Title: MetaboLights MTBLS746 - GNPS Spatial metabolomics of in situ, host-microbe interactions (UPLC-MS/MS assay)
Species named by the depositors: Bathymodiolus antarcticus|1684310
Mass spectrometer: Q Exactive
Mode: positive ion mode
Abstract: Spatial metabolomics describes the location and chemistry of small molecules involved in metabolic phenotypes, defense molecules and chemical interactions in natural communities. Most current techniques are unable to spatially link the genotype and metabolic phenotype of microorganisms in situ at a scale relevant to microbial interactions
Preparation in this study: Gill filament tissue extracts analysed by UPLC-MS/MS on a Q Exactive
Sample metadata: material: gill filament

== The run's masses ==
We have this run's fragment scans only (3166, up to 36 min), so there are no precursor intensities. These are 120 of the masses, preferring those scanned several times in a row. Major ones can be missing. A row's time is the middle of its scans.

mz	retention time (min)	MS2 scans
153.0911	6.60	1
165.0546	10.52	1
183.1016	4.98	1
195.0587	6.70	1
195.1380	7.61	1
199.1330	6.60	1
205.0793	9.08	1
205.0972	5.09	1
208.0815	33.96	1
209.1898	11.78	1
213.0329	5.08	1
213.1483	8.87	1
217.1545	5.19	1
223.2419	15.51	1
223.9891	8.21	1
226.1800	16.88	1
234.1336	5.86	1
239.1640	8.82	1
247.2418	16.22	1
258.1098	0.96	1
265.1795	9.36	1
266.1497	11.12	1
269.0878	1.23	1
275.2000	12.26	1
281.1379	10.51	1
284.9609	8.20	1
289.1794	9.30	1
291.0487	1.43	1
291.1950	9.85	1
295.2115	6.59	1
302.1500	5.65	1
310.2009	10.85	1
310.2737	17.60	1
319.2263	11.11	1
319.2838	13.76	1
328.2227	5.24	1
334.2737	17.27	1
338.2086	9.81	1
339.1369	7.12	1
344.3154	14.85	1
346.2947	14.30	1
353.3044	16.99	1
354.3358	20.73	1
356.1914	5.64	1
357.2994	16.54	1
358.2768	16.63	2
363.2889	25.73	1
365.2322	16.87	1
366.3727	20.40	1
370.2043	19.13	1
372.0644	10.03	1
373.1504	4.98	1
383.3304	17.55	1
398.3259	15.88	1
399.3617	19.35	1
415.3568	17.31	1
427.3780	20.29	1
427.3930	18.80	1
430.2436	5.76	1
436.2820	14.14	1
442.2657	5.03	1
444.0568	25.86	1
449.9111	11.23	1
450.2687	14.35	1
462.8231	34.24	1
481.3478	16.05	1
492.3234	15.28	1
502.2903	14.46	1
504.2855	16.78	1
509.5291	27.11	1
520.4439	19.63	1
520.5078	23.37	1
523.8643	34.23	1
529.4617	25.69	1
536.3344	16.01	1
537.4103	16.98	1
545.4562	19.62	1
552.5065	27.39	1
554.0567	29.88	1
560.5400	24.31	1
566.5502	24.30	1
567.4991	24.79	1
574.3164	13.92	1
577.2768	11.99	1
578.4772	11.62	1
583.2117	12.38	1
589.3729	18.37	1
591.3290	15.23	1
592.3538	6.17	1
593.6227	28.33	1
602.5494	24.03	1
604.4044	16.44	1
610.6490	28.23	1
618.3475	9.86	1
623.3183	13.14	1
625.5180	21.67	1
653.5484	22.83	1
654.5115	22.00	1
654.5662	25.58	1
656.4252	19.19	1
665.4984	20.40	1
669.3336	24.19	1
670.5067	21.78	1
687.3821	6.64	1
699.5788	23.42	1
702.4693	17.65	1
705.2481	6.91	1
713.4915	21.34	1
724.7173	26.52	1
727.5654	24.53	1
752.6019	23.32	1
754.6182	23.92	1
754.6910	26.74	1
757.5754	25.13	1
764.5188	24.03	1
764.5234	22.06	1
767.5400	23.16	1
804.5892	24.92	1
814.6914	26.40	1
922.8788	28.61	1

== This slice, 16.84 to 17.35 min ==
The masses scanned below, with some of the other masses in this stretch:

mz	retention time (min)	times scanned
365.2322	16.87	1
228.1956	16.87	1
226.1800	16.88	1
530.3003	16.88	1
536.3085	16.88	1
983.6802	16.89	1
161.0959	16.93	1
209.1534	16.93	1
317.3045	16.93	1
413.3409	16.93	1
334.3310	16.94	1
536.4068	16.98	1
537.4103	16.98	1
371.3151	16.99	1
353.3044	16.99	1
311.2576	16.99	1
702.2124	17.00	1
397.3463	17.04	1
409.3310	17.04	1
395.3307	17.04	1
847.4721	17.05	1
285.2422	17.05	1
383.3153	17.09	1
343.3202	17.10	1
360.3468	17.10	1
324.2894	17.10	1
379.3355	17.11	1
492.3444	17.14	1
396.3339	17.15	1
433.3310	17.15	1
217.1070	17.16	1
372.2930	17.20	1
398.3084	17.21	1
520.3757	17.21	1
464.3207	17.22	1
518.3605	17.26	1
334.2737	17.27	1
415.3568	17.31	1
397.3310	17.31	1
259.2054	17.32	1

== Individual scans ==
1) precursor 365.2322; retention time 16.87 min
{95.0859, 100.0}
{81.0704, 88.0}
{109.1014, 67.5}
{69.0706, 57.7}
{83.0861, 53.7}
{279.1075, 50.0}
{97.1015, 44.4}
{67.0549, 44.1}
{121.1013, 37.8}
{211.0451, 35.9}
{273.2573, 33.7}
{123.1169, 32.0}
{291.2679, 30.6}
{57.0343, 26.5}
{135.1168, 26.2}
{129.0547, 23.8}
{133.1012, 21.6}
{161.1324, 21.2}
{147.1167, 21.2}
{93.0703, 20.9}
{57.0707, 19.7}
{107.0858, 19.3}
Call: Low-mass fragments fit 161.1324 C12H17+, 147.1167 C11H15+, 135.1168 C10H15+, 133.1012 C10H13+, 129.0547 C6H9O3+, 123.1169 C9H15+, 121.1013 C9H13+, 109.1014 C8H13+, 107.0858 C8H11+, 97.1015 C7H13+, 95.0859 C7H11+, 93.0703 C7H9+, 83.0861 C6H11+, 81.0704 C6H9+. Tentative formulas, best first: C21H33O5+, score 0.49. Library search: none.

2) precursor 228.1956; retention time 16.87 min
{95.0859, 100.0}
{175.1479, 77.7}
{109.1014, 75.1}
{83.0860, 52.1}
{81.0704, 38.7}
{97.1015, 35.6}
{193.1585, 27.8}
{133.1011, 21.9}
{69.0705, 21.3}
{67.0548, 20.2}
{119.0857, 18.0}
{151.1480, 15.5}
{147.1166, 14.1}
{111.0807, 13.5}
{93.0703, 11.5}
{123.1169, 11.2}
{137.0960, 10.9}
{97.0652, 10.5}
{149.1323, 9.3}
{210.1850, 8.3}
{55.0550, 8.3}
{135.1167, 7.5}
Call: The ion is C13H26NO2+.
Peak assignments: m/z 55.0550 C4H7+; m/z 67.0548 C5H7+; m/z 69.0705 C5H9+; m/z 81.0704 C6H9+; m/z 83.0860 C6H11+; m/z 93.0703 C7H9+; m/z 95.0859 C7H11+; m/z 97.0652 C6H9O+; m/z 97.1015 C7H13+; m/z 109.1014 C8H13+; m/z 111.0807 C7H11O+; m/z 119.0857 C9H11+; m/z 123.1169 C9H15+; m/z 133.1011 C10H13+; m/z 135.1167 C10H15+; m/z 147.1166 C11H15+; m/z 149.1323 C11H17+; m/z 151.1480 C11H19+ (loss of C2H7NO2); m/z 175.1479 C13H19+ (loss of 2 H2O + NH3); m/z 193.1585 C13H21O+ (loss of H2O + NH3); m/z 210.1850 C13H24NO+ (loss of H2O)

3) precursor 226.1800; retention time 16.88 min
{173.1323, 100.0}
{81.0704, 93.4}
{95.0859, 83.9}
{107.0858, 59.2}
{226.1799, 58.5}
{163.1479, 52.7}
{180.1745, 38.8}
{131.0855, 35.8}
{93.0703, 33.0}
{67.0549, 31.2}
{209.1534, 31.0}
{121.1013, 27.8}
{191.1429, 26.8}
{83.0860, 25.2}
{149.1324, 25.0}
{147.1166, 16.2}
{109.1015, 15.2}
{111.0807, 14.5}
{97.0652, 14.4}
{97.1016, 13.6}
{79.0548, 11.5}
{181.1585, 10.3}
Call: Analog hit: Brassylic acid | O=C(O)CCCCCCCCCCCC(=O)O | [M+H-H2O]+ | delta -0.9840 | +HN -O. (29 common, 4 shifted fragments) That gives C13H24NO2+. Likely change: O replaced by NH (such as acid to amide). The scaffold is a hypothesis.
Peak assignments: m/z 79.0548 C6H7+; m/z 81.0704 C6H9+; m/z 83.0860 C6H11+; m/z 93.0703 C7H9+; m/z 95.0859 C7H11+; m/z 97.0652 C6H9O+; m/z 97.1016 C7H13+; m/z 107.0858 C8H11+; m/z 109.1015 C8H13+; m/z 111.0807 C7H11O+; m/z 121.1013 C9H13+; m/z 131.0855 C10H11+; m/z 147.1166 C11H15+; m/z 149.1324 C11H17+ (loss of C2H7NO2); m/z 163.1479 C12H19+ (loss of CH5NO2); m/z 173.1323 C13H17+ (loss of 2 H2O + NH3); m/z 180.1745 C12H22N+ (loss of CH2O2); m/z 181.1585 C12H21O+ (loss of CH3NO); m/z 191.1429 C13H19O+ (loss of H2O + NH3); m/z 209.1534 C13H21O2+ (loss of NH3); m/z 226.1799 precursor

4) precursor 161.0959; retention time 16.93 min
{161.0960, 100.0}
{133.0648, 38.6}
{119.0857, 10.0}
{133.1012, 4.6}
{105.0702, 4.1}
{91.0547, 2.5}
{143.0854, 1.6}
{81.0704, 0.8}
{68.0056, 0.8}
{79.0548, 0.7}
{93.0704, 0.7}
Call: The ion is C11H13O+.
Peak assignments: m/z 91.0547 C7H7+ (loss of C4H6O); m/z 105.0702 C8H9+ (loss of C3H4O); m/z 119.0857 C9H11+ (loss of C2H2O); m/z 133.0648 C9H9O+ (loss of C2H4); m/z 133.1012 C10H13+ (loss of CO); m/z 143.0854 C11H11+ (loss of H2O); m/z 161.0960 precursor

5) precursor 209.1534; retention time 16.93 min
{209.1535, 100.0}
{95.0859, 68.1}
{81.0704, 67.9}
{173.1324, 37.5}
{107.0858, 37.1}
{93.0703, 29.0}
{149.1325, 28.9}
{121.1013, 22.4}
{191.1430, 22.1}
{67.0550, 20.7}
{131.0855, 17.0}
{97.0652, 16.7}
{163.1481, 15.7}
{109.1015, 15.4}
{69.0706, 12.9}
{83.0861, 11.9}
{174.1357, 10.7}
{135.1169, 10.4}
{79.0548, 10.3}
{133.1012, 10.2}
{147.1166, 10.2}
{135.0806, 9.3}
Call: The ion is C13H21O2+.
Peak assignments: m/z 67.0550 C5H7+; m/z 69.0706 C5H9+; m/z 79.0548 C6H7+; m/z 81.0704 C6H9+; m/z 83.0861 C6H11+; m/z 93.0703 C7H9+; m/z 95.0859 C7H11+; m/z 97.0652 C6H9O+; m/z 107.0858 C8H11+; m/z 109.1015 C8H13+; m/z 121.1013 C9H13+ (loss of C4H8O2); m/z 131.0855 C10H11+; m/z 133.1012 C10H13+ (loss of C3H8O2); m/z 135.0806 C9H11O+ (loss of C4H10O); m/z 135.1169 C10H15+ (loss of C3H6O2); m/z 147.1166 C11H15+ (loss of C2H6O2); m/z 149.1325 C11H17+ (loss of C2H4O2); m/z 163.1481 C12H19+ (loss of CH2O2); m/z 173.1324 C13H17+ (loss of 2 H2O); m/z 191.1430 C13H19O+ (loss of H2O); m/z 209.1535 precursor

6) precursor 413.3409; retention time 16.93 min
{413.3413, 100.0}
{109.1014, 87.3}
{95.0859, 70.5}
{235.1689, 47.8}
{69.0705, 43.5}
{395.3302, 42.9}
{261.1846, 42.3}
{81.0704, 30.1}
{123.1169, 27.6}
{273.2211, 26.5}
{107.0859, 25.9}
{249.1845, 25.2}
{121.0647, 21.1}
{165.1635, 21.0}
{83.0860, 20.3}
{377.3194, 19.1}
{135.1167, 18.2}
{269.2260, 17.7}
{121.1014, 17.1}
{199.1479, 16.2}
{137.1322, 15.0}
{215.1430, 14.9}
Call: The ion is C28H45O2+.
Peak assignments: m/z 69.0705 C5H9+; m/z 81.0704 C6H9+; m/z 83.0860 C6H11+; m/z 95.0859 C7H11+; m/z 107.0859 C8H11+; m/z 109.1014 C8H13+; m/z 121.0647 C8H9O+; m/z 121.1014 C9H13+; m/z 123.1169 C9H15+; m/z 135.1167 C10H15+; m/z 137.1322 C10H17+; m/z 165.1635 C12H21+; m/z 199.1479 C15H19+; m/z 215.1430 C15H19O+; m/z 235.1689 C15H23O2+; m/z 249.1845 C16H25O2+; m/z 261.1846 C17H25O2+; m/z 273.2211 C19H29O+; m/z 413.3413 precursor
Candidates for C28H44O2 [M+H]+, with the chance of each: 1alpha-hydroxyvitamin D2, C=C1C(=CC=C2CCCC3(C)C2CCC3C(C)C=CC(C)C(C)C)CC(O)CC1O 0.06; CC1C(O)CCC2(C)C1CCC1(C)C3CCC4(C)CCC(C)(C)CC4C3=CC(=O)C12 0.05; other 0.89

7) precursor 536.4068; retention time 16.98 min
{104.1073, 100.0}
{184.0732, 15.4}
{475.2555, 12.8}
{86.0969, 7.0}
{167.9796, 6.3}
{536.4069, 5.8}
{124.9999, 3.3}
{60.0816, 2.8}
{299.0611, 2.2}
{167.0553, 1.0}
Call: Lipid LPC O-20:1 (C28H58NO6P, [M+H]+); chains and positions are not fixed.
Peak assignments: m/z 86.0969 C5H12N+; m/z 104.1073 C5H14NO+; m/z 184.0732 C5H15NO4P+; m/z 536.4069 precursor

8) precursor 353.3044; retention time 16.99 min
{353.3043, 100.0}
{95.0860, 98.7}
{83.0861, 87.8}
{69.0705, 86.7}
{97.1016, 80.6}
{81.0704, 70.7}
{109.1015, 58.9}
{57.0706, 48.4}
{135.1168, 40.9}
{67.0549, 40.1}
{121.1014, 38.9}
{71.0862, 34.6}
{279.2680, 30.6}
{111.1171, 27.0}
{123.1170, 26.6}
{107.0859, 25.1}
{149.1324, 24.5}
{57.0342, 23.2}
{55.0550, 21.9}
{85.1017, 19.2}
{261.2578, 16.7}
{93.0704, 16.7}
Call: The ion is C22H41O3+. Class: Glycerolipids.
Peak assignments: m/z 55.0550 C4H7+; m/z 57.0342 C3H5O+; m/z 57.0706 C4H9+; m/z 67.0549 C5H7+; m/z 69.0705 C5H9+; m/z 71.0862 C5H11+; m/z 81.0704 C6H9+; m/z 83.0861 C6H11+; m/z 85.1017 C6H13+; m/z 93.0704 C7H9+; m/z 95.0860 C7H11+; m/z 97.1016 C7H13+; m/z 107.0859 C8H11+; m/z 109.1015 C8H13+; m/z 111.1171 C8H15+; m/z 121.1014 C9H13+; m/z 123.1170 C9H15+; m/z 135.1168 C10H15+; m/z 149.1324 C11H17+; m/z 261.2578 C19H33+ (loss of C3H8O3); m/z 279.2680 C19H35O+ (loss of C3H6O2); m/z 353.3043 precursor

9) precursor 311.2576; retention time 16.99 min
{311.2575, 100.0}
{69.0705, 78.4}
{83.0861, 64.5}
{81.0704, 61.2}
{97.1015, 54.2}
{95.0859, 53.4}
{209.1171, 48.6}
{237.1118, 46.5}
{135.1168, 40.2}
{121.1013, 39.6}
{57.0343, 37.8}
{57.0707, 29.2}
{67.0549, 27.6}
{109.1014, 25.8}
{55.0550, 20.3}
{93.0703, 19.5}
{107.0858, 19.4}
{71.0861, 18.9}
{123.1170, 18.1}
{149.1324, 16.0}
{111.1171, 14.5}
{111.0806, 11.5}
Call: The ion is C19H35O3+. Class: Glycerolipids.
Peak assignments: m/z 55.0550 C4H7+; m/z 57.0343 C3H5O+; m/z 57.0707 C4H9+; m/z 67.0549 C5H7+; m/z 69.0705 C5H9+; m/z 71.0861 C5H11+; m/z 81.0704 C6H9+; m/z 83.0861 C6H11+; m/z 93.0703 C7H9+; m/z 95.0859 C7H11+; m/z 97.1015 C7H13+; m/z 107.0858 C8H11+; m/z 109.1014 C8H13+; m/z 111.0806 C7H11O+; m/z 111.1171 C8H15+; m/z 121.1013 C9H13+; m/z 123.1170 C9H15+; m/z 135.1168 C10H15+; m/z 149.1324 C11H17+; m/z 311.2575 precursor

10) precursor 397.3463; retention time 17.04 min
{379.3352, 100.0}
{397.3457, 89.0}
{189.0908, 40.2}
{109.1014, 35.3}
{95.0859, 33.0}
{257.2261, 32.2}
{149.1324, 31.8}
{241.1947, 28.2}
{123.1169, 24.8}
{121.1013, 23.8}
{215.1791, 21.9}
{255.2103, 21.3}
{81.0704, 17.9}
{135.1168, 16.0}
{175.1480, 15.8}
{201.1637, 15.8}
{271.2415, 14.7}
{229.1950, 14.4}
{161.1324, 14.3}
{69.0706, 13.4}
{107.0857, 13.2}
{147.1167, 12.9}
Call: The ion is C28H45O+. Class: Steroids and steroid derivatives.
Peak assignments: m/z 69.0706 C5H9+; m/z 81.0704 C6H9+; m/z 95.0859 C7H11+; m/z 107.0857 C8H11+; m/z 109.1014 C8H13+; m/z 121.1013 C9H13+; m/z 123.1169 C9H15+; m/z 135.1168 C10H15+; m/z 147.1167 C11H15+; m/z 149.1324 C11H17+; m/z 161.1324 C12H17+; m/z 175.1480 C13H19+; m/z 201.1637 C15H21+; m/z 215.1791 C16H23+; m/z 229.1950 C17H25+; m/z 241.1947 C18H25+; m/z 255.2103 C19H27+; m/z 257.2261 C19H29+; m/z 397.3457 precursor

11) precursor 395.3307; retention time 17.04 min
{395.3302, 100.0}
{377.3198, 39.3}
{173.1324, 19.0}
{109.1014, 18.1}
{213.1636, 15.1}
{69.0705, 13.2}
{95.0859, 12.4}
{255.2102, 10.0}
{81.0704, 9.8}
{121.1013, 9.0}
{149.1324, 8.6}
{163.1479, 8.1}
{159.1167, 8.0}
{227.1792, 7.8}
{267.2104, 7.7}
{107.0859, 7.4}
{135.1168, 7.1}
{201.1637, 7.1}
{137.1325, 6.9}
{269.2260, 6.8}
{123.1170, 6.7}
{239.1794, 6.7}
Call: The ion is C28H43O+.
Peak assignments: m/z 69.0705 C5H9+; m/z 81.0704 C6H9+; m/z 95.0859 C7H11+; m/z 107.0859 C8H11+; m/z 109.1014 C8H13+; m/z 121.1013 C9H13+; m/z 123.1170 C9H15+; m/z 135.1168 C10H15+; m/z 137.1325 C10H17+; m/z 149.1324 C11H17+; m/z 159.1167 C12H15+; m/z 163.1479 C12H19+; m/z 173.1324 C13H17+; m/z 201.1637 C15H21+; m/z 213.1636 C16H21+; m/z 227.1792 C17H23+; m/z 239.1794 C18H23+; m/z 267.2104 C20H27+; m/z 269.2260 C20H29+; m/z 395.3302 precursor

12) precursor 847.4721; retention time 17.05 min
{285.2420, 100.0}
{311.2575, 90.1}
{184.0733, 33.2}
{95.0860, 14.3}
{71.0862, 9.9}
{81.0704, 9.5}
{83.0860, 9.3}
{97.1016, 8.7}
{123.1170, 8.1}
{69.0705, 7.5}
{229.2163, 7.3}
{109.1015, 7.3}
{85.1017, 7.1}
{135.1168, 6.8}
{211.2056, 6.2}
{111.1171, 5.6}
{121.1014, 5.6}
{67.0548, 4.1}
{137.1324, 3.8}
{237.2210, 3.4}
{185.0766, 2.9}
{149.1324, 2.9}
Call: Low-mass fragments fit 135.1168 C10H15+, 123.1170 C9H15+, 121.1014 C9H13+, 111.1171 C8H15+, 109.1015 C8H13+, 97.1016 C7H13+, 95.0860 C7H11+, 85.1017 C6H13+, 83.0860 C6H11+, 81.0704 C6H9+, 71.0862 C5H11+, 69.0705 C5H9+. No confident formula. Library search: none.

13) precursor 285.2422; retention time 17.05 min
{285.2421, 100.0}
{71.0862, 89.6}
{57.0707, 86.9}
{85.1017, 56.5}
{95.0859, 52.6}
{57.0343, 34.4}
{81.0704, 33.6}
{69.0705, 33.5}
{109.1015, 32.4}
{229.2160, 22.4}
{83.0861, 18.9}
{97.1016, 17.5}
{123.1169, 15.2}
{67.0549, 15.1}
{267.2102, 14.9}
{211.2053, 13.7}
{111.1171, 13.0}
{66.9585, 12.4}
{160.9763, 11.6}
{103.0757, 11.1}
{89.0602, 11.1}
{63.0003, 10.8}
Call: The ion is C17H33O3+. Class: Glycerolipids.
Peak assignments: m/z 57.0343 C3H5O+; m/z 57.0707 C4H9+; m/z 67.0549 C5H7+; m/z 69.0705 C5H9+; m/z 71.0862 C5H11+; m/z 81.0704 C6H9+; m/z 83.0861 C6H11+; m/z 85.1017 C6H13+; m/z 95.0859 C7H11+; m/z 97.1016 C7H13+; m/z 103.0757 C5H11O2+; m/z 109.1015 C8H13+; m/z 111.1171 C8H15+; m/z 123.1169 C9H15+; m/z 211.2053 C14H27O+ (loss of C3H6O2); m/z 229.2160 C14H29O2+ (loss of C3H4O); m/z 285.2421 precursor

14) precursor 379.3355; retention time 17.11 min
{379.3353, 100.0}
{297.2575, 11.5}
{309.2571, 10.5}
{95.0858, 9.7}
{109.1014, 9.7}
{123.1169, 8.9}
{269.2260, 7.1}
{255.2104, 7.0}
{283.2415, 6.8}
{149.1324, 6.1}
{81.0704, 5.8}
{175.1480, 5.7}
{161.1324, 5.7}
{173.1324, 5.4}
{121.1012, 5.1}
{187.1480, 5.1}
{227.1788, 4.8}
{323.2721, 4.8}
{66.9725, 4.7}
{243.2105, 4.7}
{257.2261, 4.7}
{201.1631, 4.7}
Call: The ion is C28H43+.
Peak assignments: m/z 81.0704 C6H9+; m/z 95.0858 C7H11+; m/z 109.1014 C8H13+; m/z 121.1012 C9H13+; m/z 123.1169 C9H15+; m/z 149.1324 C11H17+; m/z 161.1324 C12H17+; m/z 173.1324 C13H17+; m/z 175.1480 C13H19+; m/z 187.1480 C14H19+; m/z 243.2105 C18H27+; m/z 255.2104 C19H27+; m/z 257.2261 C19H29+; m/z 297.2575 C22H33+ (loss of C6H10); m/z 379.3353 precursor

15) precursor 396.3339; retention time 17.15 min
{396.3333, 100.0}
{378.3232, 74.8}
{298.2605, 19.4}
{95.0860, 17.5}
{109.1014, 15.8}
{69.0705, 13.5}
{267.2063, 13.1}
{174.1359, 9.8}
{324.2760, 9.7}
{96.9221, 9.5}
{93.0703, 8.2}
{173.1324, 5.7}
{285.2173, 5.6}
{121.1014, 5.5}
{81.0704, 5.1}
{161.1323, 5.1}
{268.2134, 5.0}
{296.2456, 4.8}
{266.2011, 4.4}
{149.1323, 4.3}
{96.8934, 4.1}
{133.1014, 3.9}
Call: Low-mass fragments fit 173.1324 C13H17+, 149.1323 C11H17+, 133.1014 C10H13+, 121.1014 C9H13+, 109.1014 C8H13+, 95.0860 C7H11+, 93.0703 C7H9+, 81.0704 C6H9+, 69.0705 C5H9+. No confident formula. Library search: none.

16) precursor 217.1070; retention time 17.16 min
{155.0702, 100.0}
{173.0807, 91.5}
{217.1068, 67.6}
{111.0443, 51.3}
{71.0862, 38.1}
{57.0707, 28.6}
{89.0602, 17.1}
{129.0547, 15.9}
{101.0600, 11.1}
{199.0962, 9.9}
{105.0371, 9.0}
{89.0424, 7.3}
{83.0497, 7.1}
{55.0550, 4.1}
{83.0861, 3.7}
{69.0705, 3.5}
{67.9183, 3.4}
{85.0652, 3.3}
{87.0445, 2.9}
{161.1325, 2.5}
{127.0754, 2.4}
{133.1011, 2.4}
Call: The ion is C10H17O5+.
Peak assignments: m/z 55.0550 C4H7+; m/z 57.0707 C4H9+; m/z 71.0862 C5H11+; m/z 83.0497 C5H7O+; m/z 89.0602 C4H9O2+; m/z 101.0600 C5H9O2+; m/z 111.0443 C6H7O2+; m/z 129.0547 C6H9O3+ (loss of C4H8O2); m/z 155.0702 C8H11O3+ (loss of C2H6O2); m/z 173.0807 C8H13O4+ (loss of C2H4O); m/z 199.0962 C10H15O4+ (loss of H2O); m/z 217.1068 precursor

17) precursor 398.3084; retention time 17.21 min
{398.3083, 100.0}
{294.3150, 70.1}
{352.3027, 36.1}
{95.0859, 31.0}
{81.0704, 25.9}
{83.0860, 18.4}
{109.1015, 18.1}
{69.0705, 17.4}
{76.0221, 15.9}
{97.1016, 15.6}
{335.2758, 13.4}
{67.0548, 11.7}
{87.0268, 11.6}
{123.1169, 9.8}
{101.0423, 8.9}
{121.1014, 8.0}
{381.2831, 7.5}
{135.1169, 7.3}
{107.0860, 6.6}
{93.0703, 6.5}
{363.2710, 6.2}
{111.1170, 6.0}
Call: Tentative composition C23H44NO2S+.
Peak assignments: m/z 67.0548 C5H7+; m/z 69.0705 C5H9+; m/z 76.0221 C2H6NS+; m/z 81.0704 C6H9+; m/z 83.0860 C6H11+; m/z 87.0268 C4H7S+; m/z 93.0703 C7H9+; m/z 95.0859 C7H11+; m/z 97.1016 C7H13+; m/z 101.0423 C5H9S+; m/z 107.0860 C8H11+; m/z 109.1015 C8H13+; m/z 111.1170 C8H15+; m/z 121.1014 C9H13+; m/z 123.1169 C9H15+; m/z 135.1169 C10H15+; m/z 381.2831 C23H41O2S+ (loss of NH3); m/z 398.3083 precursor
Candidates for C23H43NO2S [M+H]+, with the chance of each: CCCCCCCCC=CCCCCCCCCCC1NC(C(=O)O)CS1 (in silico) 0.15; other 0.85

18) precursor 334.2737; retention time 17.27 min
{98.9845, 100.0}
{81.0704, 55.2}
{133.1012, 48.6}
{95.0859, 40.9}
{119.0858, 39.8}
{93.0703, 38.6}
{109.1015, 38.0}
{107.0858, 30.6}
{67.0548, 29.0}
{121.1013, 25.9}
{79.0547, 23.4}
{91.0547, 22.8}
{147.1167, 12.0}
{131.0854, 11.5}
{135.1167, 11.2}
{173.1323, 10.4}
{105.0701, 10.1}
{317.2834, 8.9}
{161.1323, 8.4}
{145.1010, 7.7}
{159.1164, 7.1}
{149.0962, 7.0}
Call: The ion is C21H36NO2+.
Peak assignments: m/z 67.0548 C5H7+; m/z 79.0547 C6H7+; m/z 81.0704 C6H9+; m/z 91.0547 C7H7+; m/z 93.0703 C7H9+; m/z 95.0859 C7H11+; m/z 105.0701 C8H9+; m/z 107.0858 C8H11+; m/z 109.1015 C8H13+; m/z 119.0858 C9H11+; m/z 121.1013 C9H13+; m/z 131.0854 C10H11+; m/z 133.1012 C10H13+; m/z 135.1167 C10H15+; m/z 145.1010 C11H13+; m/z 147.1167 C11H15+; m/z 149.0962 C10H13O+; m/z 159.1164 C12H15+; m/z 161.1323 C12H17+; m/z 173.1323 C13H17+

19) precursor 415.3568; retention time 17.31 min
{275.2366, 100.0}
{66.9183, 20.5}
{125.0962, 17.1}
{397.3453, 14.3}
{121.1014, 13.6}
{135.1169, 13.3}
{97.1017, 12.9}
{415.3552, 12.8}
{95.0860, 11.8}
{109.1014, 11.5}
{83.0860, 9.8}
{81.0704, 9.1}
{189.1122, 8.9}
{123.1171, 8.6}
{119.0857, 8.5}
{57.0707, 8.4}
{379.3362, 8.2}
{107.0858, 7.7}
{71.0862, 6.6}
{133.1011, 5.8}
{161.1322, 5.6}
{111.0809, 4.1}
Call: Likely formula C28H46O2 ([M+H]+, ion C28H47O2+).
Peak assignments: m/z 57.0707 C4H9+; m/z 71.0862 C5H11+; m/z 81.0704 C6H9+; m/z 83.0860 C6H11+; m/z 95.0860 C7H11+; m/z 97.1017 C7H13+; m/z 107.0858 C8H11+; m/z 109.1014 C8H13+; m/z 111.0809 C7H11O+; m/z 119.0857 C9H11+; m/z 121.1014 C9H13+; m/z 123.1171 C9H15+; m/z 125.0962 C8H13O+; m/z 133.1011 C10H13+; m/z 135.1169 C10H15+; m/z 161.1322 C12H17+; m/z 275.2366 C19H31O+; m/z 379.3362 C28H43+ (loss of 2 H2O); m/z 415.3552 precursor

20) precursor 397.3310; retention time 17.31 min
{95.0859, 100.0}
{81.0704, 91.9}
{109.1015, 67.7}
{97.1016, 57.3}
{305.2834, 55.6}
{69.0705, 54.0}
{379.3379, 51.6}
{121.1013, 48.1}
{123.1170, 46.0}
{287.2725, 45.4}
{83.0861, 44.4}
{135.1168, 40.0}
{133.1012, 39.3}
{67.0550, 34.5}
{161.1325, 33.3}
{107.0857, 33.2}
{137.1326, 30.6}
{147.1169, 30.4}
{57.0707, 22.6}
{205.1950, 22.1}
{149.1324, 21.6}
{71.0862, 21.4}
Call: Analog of MG 16:1; mass difference +68.0626, +C5H8. (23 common, 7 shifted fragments) That gives C24H44O4 ([M+H]+). Treat the relationship as a lead only.
Peak assignments: m/z 57.0707 C4H9+; m/z 67.0550 C5H7+; m/z 69.0705 C5H9+; m/z 71.0862 C5H11+; m/z 81.0704 C6H9+; m/z 83.0861 C6H11+; m/z 95.0859 C7H11+; m/z 97.1016 C7H13+; m/z 107.0857 C8H11+; m/z 109.1015 C8H13+; m/z 121.1013 C9H13+; m/z 123.1170 C9H15+; m/z 135.1168 C10H15+; m/z 137.1326 C10H17+; m/z 147.1169 C11H15+; m/z 149.1324 C11H17+; m/z 161.1325 C12H17+; m/z 205.1950 C15H25+

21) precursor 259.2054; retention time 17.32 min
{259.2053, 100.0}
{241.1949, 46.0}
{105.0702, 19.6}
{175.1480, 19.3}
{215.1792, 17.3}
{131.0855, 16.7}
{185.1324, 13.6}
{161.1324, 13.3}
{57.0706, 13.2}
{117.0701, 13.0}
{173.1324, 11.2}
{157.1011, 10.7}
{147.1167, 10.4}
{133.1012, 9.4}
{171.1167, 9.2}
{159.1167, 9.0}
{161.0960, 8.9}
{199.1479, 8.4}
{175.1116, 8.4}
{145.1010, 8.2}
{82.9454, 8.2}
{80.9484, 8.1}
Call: The ion is C18H27O+. Class: Fatty Acyls.
Peak assignments: m/z 57.0706 C4H9+; m/z 105.0702 C8H9+; m/z 117.0701 C9H9+; m/z 131.0855 C10H11+; m/z 133.1012 C10H13+; m/z 145.1010 C11H13+; m/z 147.1167 C11H15+; m/z 157.1011 C12H13+; m/z 159.1167 C12H15+; m/z 161.0960 C11H13O+ (loss of C7H14); m/z 161.1324 C12H17+ (loss of C6H10O); m/z 171.1167 C13H15+ (loss of C5H12O); m/z 173.1324 C13H17+ (loss of C5H10O); m/z 175.1116 C12H15O+ (loss of C6H12); m/z 175.1480 C13H19+ (loss of C5H8O); m/z 185.1324 C14H17+ (loss of C4H10O); m/z 199.1479 C15H19+ (loss of C3H8O); m/z 215.1792 C16H23+ (loss of C2H4O); m/z 241.1949 C18H25+ (loss of H2O); m/z 259.2053 precursor

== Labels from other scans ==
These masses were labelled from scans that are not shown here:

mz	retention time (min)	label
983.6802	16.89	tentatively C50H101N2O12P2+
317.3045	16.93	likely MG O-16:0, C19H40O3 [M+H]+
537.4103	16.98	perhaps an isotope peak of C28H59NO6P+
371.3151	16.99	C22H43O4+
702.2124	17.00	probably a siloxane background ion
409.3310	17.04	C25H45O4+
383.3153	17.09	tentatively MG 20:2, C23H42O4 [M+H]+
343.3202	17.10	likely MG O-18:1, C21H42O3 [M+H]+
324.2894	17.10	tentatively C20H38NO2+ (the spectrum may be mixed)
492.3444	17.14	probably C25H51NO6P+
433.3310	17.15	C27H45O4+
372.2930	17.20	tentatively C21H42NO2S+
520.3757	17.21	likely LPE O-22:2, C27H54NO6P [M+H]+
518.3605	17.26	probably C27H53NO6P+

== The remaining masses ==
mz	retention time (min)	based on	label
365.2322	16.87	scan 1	no label
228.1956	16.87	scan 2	C13H26NO2+
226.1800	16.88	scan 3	C13H24NO2+
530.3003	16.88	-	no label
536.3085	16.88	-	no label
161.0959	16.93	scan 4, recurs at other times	C11H13O+ (perhaps background, or a peak's tail)
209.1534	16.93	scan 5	C13H21O2+
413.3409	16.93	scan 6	C28H45O2+
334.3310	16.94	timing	probably [M+NH4]+ of the molecule that gives 317.3045 (likely MG O-16:0)
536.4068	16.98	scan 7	LPC O-20:1, C28H58NO6P [M+H]+
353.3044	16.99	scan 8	C22H41O3+
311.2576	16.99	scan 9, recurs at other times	C19H35O3+ (perhaps background, or a peak's tail)
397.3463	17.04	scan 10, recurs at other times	C28H45O+ (perhaps background, or a peak's tail)
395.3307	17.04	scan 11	C28H43O+
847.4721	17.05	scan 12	no label
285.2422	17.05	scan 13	C17H33O3+
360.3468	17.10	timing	probably [M+NH4]+ of the molecule that gives 343.3202 (likely MG O-18:1)
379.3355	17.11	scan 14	C28H43+
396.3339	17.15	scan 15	no label
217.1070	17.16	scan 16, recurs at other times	C10H17O5+ (perhaps background, or a peak's tail)
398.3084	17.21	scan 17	tentatively C23H44NO2S+
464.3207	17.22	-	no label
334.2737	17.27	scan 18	C21H36NO2+
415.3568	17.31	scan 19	probably C28H46O2 [M+H]+
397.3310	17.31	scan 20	probably C24H44O4 [M+H]+
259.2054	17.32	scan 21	C18H27O+

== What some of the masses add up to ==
- At 16.93 min, 2 masses probably come from one molecule, likely MG O-16:0 (C19H40O3): 317.3045 [M+H]+ and 334.3310 [M+NH4]+.
- At 17.10 min, 2 masses probably come from one molecule, likely MG O-18:1 (C21H42O3): 343.3202 [M+H]+ and 360.3468 [M+NH4]+.